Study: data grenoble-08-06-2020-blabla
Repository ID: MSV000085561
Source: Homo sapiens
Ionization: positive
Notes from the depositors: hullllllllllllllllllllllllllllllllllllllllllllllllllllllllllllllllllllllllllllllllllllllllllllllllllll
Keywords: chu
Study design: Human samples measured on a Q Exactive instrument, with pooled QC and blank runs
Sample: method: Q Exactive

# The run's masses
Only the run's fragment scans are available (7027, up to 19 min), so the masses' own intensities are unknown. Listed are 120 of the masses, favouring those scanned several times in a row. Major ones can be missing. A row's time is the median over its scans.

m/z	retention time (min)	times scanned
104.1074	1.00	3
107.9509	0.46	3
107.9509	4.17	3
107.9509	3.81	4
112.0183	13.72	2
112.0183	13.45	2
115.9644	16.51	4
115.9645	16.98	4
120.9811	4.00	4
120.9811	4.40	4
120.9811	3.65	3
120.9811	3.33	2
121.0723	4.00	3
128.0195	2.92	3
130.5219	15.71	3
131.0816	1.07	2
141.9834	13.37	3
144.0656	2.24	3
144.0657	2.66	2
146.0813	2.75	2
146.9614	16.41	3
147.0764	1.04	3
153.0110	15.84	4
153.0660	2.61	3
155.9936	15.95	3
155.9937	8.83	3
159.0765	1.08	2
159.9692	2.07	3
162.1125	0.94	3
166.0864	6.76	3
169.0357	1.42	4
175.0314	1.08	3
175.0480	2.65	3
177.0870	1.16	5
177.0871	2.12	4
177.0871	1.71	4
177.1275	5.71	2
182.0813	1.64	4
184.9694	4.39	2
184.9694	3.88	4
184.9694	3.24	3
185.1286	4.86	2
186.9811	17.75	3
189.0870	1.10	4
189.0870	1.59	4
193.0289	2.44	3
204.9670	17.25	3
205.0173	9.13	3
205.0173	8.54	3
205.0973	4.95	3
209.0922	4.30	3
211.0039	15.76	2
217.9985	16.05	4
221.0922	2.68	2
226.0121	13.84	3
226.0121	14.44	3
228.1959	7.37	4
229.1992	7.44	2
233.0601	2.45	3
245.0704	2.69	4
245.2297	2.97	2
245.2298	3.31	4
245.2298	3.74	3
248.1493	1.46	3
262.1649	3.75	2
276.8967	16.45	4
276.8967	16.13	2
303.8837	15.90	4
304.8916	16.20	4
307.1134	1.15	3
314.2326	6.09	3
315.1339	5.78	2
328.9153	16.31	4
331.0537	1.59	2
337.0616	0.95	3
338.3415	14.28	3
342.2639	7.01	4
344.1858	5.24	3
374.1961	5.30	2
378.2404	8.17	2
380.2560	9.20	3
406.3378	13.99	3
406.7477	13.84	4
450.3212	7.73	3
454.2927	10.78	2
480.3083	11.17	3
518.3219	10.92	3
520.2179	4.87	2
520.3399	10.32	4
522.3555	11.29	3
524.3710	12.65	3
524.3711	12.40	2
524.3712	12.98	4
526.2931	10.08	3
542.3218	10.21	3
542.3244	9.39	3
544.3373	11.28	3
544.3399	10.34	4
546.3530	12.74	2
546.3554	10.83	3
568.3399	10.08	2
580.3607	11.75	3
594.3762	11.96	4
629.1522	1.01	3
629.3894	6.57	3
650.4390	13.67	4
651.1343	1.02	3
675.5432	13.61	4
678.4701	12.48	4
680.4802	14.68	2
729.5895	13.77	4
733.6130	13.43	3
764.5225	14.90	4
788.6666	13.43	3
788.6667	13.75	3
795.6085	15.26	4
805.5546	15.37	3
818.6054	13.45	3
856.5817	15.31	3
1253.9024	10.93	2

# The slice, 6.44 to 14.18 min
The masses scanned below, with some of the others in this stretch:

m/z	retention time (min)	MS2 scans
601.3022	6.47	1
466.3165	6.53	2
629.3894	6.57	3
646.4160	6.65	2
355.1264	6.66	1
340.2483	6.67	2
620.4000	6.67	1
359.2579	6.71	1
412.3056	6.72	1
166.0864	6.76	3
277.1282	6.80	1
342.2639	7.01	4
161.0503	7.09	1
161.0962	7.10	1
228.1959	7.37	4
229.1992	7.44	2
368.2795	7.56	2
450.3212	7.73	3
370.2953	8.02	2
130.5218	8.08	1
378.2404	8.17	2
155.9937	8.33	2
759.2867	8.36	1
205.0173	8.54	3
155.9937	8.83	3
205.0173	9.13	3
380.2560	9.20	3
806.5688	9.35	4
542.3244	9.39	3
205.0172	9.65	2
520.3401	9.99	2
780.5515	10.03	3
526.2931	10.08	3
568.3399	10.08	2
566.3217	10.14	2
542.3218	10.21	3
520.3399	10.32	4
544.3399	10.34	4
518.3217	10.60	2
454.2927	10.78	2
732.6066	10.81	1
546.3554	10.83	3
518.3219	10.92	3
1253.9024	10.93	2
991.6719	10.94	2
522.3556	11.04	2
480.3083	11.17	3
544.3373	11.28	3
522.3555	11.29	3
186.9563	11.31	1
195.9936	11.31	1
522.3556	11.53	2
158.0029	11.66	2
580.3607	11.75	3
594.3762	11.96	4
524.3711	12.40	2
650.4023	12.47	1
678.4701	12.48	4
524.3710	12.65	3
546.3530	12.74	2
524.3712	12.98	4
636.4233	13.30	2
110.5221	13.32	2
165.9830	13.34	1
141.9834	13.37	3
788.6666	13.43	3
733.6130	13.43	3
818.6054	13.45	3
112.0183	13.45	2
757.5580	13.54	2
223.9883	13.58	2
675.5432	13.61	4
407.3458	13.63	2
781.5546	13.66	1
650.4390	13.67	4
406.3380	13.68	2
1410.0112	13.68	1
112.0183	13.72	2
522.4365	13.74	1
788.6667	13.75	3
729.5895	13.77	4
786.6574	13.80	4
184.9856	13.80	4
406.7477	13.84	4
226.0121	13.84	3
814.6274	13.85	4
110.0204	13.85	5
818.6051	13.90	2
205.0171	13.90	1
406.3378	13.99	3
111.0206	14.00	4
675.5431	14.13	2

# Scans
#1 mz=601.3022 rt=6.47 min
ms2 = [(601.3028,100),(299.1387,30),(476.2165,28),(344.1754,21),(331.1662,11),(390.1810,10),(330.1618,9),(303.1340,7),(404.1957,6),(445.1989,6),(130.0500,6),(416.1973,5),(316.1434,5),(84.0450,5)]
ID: Low-mass fragments fit 130.0500 C5H8NO3+, 84.0450 C4H6NO+. Commonly read as 84.0450 (glutamate or glutamine fragment), though other structures fit.

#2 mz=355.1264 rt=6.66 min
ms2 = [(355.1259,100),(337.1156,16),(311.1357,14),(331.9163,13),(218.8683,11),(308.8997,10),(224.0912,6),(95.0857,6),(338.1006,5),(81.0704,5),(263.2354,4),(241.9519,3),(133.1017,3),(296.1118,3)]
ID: Losses from the precursor: NH3 to 338.1006. Low-mass fragments fit 133.1017 C10H13+, 95.0857 C7H11+, 81.0704 C6H9+.

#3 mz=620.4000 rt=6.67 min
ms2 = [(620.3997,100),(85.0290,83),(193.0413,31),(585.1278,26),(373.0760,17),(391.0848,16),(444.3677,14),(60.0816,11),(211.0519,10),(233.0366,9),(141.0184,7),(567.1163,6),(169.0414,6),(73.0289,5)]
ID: Low-mass fragments fit 85.0290 C4H5O2+, 73.0289 C3H5O2+, 60.0816 C3H10N+. Commonly read as 85.0290 (the acylcarnitine marker), though other structures fit.

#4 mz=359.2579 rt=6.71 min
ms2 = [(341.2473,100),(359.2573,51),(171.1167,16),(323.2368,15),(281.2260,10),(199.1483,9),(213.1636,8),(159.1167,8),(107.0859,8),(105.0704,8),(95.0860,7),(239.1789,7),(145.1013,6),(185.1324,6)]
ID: Likely Norcholic acid, CC(CC(=O)O)C1CCC2C3C(O)CC4CC(O)CCC4(C)C3CC(O)C12C (C23H38O5, [M+H-2H2O]+).

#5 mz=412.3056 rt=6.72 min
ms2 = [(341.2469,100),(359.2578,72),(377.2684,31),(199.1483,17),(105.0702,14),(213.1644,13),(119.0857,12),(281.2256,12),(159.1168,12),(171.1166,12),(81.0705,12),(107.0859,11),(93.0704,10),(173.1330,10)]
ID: Comes out with scan 4, and the two masses fit one molecule, C23H38O5, as [M+H-2H2O]+ there and [M+NH4]+ here. The ion is then C23H42NO5+.

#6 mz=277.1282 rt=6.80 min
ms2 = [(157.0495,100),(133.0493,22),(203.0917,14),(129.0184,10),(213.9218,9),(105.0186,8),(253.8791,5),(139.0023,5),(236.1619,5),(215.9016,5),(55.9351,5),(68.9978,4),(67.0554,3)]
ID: Likely Triethyl citrate, CCOC(=O)CC(O)(CC(=O)OCC)C(=O)OCC (C12H20O7, [M+H]+). Estimated probability 0.80.
Chance of each structure for C12H20O7 [M+H]+:
- Triethyl citrate, CCOC(=O)CC(O)(CC(=O)OCC)C(=O)OCC 80%
- CCOC(=O)C1OC(C)(OCC)OC1C(=O)OCC 4%
- none of these 16%

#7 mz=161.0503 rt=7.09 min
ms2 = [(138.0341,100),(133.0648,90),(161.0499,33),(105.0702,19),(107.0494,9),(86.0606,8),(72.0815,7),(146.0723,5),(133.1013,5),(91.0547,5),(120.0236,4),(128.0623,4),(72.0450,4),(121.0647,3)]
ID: Low-mass fragments fit 86.0606 C4H8NO+, 72.0815 C4H10N+.

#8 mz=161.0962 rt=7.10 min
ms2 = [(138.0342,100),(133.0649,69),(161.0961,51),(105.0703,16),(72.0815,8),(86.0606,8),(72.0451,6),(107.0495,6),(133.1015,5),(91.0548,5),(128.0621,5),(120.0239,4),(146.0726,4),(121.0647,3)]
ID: Losses from the precursor: C2H4 to 133.0649. Ion formula C11H13O+; adduct and structure open.

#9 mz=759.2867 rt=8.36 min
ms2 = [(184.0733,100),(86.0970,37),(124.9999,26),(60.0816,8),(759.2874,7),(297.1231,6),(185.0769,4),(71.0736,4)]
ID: Low-mass fragments fit 86.0970 C5H12N+, 60.0816 C3H10N+.

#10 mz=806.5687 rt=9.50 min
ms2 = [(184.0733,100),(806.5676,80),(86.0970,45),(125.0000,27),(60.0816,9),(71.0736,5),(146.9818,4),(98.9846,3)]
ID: Low-mass fragments fit 86.0970 C5H12N+, 60.0816 C3H10N+.

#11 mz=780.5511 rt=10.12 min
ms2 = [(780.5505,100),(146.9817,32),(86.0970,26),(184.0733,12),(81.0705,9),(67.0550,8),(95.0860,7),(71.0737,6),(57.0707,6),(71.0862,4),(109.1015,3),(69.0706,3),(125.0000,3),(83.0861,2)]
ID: Likely the lipid PC 34:2 (C42H80NO8P, [M+Na]+). This ion alone may not settle the call. Estimated probability 0.89.

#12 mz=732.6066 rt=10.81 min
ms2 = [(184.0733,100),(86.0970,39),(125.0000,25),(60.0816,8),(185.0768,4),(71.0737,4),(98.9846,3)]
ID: Best ion formula, uncertain: C41H84N2O6P+. The selected precursor is its M+1 isotope peak. Estimated probability 0.81.

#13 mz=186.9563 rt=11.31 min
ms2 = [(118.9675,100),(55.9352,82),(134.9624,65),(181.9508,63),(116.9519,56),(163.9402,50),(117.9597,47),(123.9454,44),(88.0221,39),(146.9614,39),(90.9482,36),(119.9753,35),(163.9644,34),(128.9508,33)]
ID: Likely inorganic or metal-containing ion. Estimated probability 0.80.

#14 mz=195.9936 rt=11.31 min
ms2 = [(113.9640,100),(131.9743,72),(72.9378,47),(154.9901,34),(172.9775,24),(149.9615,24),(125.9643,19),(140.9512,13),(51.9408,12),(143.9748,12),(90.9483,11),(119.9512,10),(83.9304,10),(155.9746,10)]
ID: Likely inorganic or metal-containing ion. Estimated probability 0.80.

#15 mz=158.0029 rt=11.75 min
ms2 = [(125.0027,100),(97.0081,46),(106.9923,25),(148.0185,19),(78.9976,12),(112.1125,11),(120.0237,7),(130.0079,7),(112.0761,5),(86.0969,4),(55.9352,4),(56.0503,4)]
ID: No confident match or formula.

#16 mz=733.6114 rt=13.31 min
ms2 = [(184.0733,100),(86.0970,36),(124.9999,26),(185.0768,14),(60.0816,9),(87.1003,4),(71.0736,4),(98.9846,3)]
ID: Low-mass fragments fit 86.0970 C5H12N+, 60.0816 C3H10N+.

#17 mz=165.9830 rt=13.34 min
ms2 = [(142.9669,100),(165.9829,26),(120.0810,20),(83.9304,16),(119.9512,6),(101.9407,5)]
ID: Likely inorganic or metal-containing ion. Estimated probability 0.80.

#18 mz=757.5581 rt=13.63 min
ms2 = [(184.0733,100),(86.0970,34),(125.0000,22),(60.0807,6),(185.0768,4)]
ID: Lipid PC 34:3 (C42H78NO8P, [M+H]+); chains and positions are not fixed. The selected precursor is its M+1 isotope peak. Estimated probability 0.92.

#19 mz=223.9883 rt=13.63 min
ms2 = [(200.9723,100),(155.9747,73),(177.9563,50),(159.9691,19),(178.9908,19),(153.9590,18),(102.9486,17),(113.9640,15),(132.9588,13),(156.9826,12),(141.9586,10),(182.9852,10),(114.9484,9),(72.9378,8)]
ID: Likely inorganic or metal-containing ion. Estimated probability 0.80.

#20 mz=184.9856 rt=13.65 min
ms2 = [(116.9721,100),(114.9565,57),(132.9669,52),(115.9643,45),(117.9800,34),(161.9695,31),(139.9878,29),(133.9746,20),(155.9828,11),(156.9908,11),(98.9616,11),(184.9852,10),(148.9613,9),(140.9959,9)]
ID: Likely inorganic or metal-containing ion. Estimated probability 0.80.

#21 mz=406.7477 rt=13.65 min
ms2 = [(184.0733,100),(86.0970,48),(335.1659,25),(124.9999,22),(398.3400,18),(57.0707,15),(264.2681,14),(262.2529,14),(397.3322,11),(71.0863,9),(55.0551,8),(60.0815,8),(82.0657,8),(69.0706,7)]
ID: Low-mass fragments fit 86.0970 C5H12N+, 82.0657 C5H8N+, 71.0863 C5H11+, 69.0706 C5H9+, 60.0815 C3H10N+.

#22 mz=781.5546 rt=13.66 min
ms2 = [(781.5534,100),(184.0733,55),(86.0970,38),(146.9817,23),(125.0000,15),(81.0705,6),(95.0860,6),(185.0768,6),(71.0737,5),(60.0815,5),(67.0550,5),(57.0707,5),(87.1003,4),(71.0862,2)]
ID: Best ion formula, uncertain: C42H80NNaO8P+. The selected precursor is its M+1 isotope peak. Estimated probability 0.77.

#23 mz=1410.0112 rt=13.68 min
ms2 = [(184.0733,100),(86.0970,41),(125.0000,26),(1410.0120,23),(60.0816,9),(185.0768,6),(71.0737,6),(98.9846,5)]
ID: Low-mass fragments fit 86.0970 C5H12N+, 60.0816 C3H10N+.

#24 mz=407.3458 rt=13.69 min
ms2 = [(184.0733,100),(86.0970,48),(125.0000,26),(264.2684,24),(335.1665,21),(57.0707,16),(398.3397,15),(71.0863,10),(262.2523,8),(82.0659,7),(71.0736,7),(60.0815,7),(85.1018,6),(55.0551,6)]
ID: Low-mass fragments fit 86.0970 C5H12N+, 85.1018 C6H13+, 82.0659 C5H8N+, 71.0863 C5H11+, 60.0815 C3H10N+.

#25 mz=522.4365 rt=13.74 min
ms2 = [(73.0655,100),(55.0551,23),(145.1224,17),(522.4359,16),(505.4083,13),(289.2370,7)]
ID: Low-mass fragments fit 145.1224 C8H17O2+, 73.0655 C4H9O+. Formula candidates: C28H60NO7+, score 0.69. The first would be C28H56O7 as [M+NH4]+.

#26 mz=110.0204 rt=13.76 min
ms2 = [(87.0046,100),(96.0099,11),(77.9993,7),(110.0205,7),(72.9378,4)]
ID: Likely inorganic or metal-containing ion. Estimated probability 0.92.

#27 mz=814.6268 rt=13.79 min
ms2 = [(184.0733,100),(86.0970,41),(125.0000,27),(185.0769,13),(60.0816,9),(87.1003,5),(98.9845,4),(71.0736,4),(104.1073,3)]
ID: Low-mass fragments fit 86.0970 C5H12N+, 60.0816 C3H10N+.

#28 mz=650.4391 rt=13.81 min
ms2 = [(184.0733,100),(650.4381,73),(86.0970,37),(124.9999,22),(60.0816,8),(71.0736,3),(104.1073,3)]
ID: Likely the lipid PC 25:1;O (C33H65NO9P, [M]+). Estimated probability 0.70.

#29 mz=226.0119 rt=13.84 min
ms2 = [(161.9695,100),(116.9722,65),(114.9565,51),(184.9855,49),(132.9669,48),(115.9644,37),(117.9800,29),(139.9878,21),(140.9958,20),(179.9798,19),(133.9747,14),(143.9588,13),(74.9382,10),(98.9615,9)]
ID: Likely inorganic or metal-containing ion. Estimated probability 0.80.

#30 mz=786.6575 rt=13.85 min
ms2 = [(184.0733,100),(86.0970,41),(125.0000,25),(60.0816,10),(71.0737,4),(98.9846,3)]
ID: Tentatively the lipid SM 40:2;O2 (C45H90N2O6P, [M]+). The selected precursor is its M+1 isotope peak. Estimated probability 0.54.

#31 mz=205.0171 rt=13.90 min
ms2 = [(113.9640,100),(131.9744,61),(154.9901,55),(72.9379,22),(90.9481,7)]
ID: Likely inorganic or metal-containing ion. Estimated probability 0.80.

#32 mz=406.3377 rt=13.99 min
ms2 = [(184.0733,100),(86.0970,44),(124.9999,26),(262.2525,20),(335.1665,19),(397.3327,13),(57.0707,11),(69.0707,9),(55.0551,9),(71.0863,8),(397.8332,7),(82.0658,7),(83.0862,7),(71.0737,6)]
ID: Low-mass fragments fit 86.0970 C5H12N+, 82.0658 C5H8N+, 71.0863 C5H11+, 69.0707 C5H9+, 57.0707 C4H9+.

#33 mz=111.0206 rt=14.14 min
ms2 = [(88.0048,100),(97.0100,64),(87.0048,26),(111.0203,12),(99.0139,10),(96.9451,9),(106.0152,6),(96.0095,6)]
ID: Best ion formula, uncertain: C2H8O3P+. This scan alone may not settle the call. Much of the strong signal is not assigned to this ion.

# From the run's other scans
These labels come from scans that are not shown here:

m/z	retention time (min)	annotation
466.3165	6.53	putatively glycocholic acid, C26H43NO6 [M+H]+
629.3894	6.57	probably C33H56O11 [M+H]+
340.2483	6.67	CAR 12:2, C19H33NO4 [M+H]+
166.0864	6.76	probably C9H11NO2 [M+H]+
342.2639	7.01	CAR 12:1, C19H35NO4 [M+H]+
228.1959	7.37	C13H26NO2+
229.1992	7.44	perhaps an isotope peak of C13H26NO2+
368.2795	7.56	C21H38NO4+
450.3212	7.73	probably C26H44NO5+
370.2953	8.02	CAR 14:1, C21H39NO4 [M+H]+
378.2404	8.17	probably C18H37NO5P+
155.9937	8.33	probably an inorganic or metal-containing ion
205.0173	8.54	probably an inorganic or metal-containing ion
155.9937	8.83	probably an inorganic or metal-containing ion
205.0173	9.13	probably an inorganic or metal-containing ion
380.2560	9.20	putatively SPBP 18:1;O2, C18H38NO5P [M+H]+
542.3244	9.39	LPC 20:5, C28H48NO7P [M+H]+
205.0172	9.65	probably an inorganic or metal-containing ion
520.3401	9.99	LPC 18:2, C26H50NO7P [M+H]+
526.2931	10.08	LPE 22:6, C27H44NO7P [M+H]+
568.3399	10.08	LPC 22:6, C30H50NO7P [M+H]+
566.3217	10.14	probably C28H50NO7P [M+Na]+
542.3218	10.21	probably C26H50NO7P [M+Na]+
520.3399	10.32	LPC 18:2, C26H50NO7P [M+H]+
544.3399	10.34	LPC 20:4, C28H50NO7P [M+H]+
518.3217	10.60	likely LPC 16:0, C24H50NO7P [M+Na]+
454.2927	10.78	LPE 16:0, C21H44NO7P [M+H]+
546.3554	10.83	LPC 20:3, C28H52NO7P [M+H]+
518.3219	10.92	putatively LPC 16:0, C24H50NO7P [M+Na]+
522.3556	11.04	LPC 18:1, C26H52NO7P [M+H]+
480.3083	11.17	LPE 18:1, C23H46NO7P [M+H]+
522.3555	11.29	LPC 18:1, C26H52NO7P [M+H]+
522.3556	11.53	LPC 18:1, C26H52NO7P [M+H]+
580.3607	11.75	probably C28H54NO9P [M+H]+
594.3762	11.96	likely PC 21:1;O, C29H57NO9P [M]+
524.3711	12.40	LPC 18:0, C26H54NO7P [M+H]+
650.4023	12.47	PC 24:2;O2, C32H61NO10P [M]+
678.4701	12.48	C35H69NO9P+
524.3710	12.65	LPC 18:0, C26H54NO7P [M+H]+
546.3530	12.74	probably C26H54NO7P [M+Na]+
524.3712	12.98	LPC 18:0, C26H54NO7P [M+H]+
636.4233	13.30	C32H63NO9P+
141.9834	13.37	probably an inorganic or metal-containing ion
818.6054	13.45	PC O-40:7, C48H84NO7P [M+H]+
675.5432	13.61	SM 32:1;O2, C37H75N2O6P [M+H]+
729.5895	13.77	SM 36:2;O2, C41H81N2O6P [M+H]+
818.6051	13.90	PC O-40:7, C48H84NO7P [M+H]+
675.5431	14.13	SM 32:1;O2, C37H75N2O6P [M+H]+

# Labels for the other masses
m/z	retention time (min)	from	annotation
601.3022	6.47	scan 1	unlabelled
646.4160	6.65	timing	probably [M+NH4]+ of the molecule that gives 629.3894 (C33H56O11)
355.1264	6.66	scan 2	unlabelled
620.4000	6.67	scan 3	unlabelled
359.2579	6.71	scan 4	likely Norcholic acid, C23H38O5 [M+H-2H2O]+
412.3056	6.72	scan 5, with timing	probably [M+NH4]+ of the molecule that gives 359.2579 (likely Norcholic acid)
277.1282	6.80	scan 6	likely Triethyl citrate, C12H20O7 [M+H]+, usually a lab contaminant
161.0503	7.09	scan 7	unlabelled
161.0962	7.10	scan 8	probably C11H13O+
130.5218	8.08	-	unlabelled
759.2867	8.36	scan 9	unlabelled
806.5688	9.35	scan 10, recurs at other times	unlabelled (perhaps background, or a peak's tail)
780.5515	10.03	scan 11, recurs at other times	likely PC 34:2, C42H80NO8P [M+Na]+ (perhaps background, or a peak's tail)
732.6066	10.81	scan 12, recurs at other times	perhaps an isotope peak of C41H84N2O6P+ (perhaps background, or a peak's tail)
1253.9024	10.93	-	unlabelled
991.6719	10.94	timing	probably [2M+H]+ of the molecule that gives 518.3219 (putatively LPC 16:0)
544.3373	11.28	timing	probably [M+Na]+ of the molecule that gives 522.3555 (LPC 18:1)
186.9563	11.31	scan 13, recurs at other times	probably an inorganic or metal-containing ion (perhaps background, or a peak's tail)
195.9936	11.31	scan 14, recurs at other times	probably an inorganic or metal-containing ion (perhaps background, or a peak's tail)
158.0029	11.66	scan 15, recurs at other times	unlabelled (perhaps background, or a peak's tail)
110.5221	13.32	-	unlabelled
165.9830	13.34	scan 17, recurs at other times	probably an inorganic or metal-containing ion (perhaps background, or a peak's tail)
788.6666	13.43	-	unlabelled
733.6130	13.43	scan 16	unlabelled
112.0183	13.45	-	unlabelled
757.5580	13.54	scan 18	perhaps an isotope peak of C42H79NO8P+
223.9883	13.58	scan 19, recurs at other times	probably an inorganic or metal-containing ion (perhaps background, or a peak's tail)
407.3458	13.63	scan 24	unlabelled
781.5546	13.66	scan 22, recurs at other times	perhaps an isotope peak of C42H80NNaO8P+ (perhaps background, or a peak's tail)
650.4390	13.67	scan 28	likely PC 25:1;O, C33H65NO9P [M]+
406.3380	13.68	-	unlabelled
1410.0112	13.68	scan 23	unlabelled
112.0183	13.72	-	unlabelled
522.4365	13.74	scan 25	unlabelled
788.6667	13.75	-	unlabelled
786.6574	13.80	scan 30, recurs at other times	perhaps an isotope peak of C45H90N2O6P+ (perhaps background, or a peak's tail)
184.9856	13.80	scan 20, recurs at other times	probably an inorganic or metal-containing ion (perhaps background, or a peak's tail)
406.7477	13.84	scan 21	unlabelled
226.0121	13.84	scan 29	probably an inorganic or metal-containing ion
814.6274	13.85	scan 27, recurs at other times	unlabelled (perhaps background, or a peak's tail)
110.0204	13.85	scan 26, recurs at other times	probably an inorganic or metal-containing ion (perhaps background, or a peak's tail)
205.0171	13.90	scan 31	probably an inorganic or metal-containing ion
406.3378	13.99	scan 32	unlabelled
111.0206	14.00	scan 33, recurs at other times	tentatively C2H8O3P+ (the spectrum may be mixed) (perhaps background, or a peak's tail)

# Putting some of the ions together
- At 6.57 min, 2 masses probably come from one molecule, C33H56O11: 629.3894 [M+H]+ and 646.4160 [M+NH4]+.
- At 6.71 min, 2 masses probably come from one molecule, likely Norcholic acid (C23H38O5): 359.2579 [M+H-2H2O]+ and 412.3056 [M+NH4]+.
- At 10.92 min, 2 masses probably come from one molecule, putatively LPC 16:0 (C24H50NO7P): 518.3219 [M+Na]+ and 991.6719 [2M+H]+.
- At 11.29 min, 2 masses probably come from one molecule, LPC 18:1 (C26H52NO7P): 522.3555 [M+H]+ and 544.3373 [M+Na]+.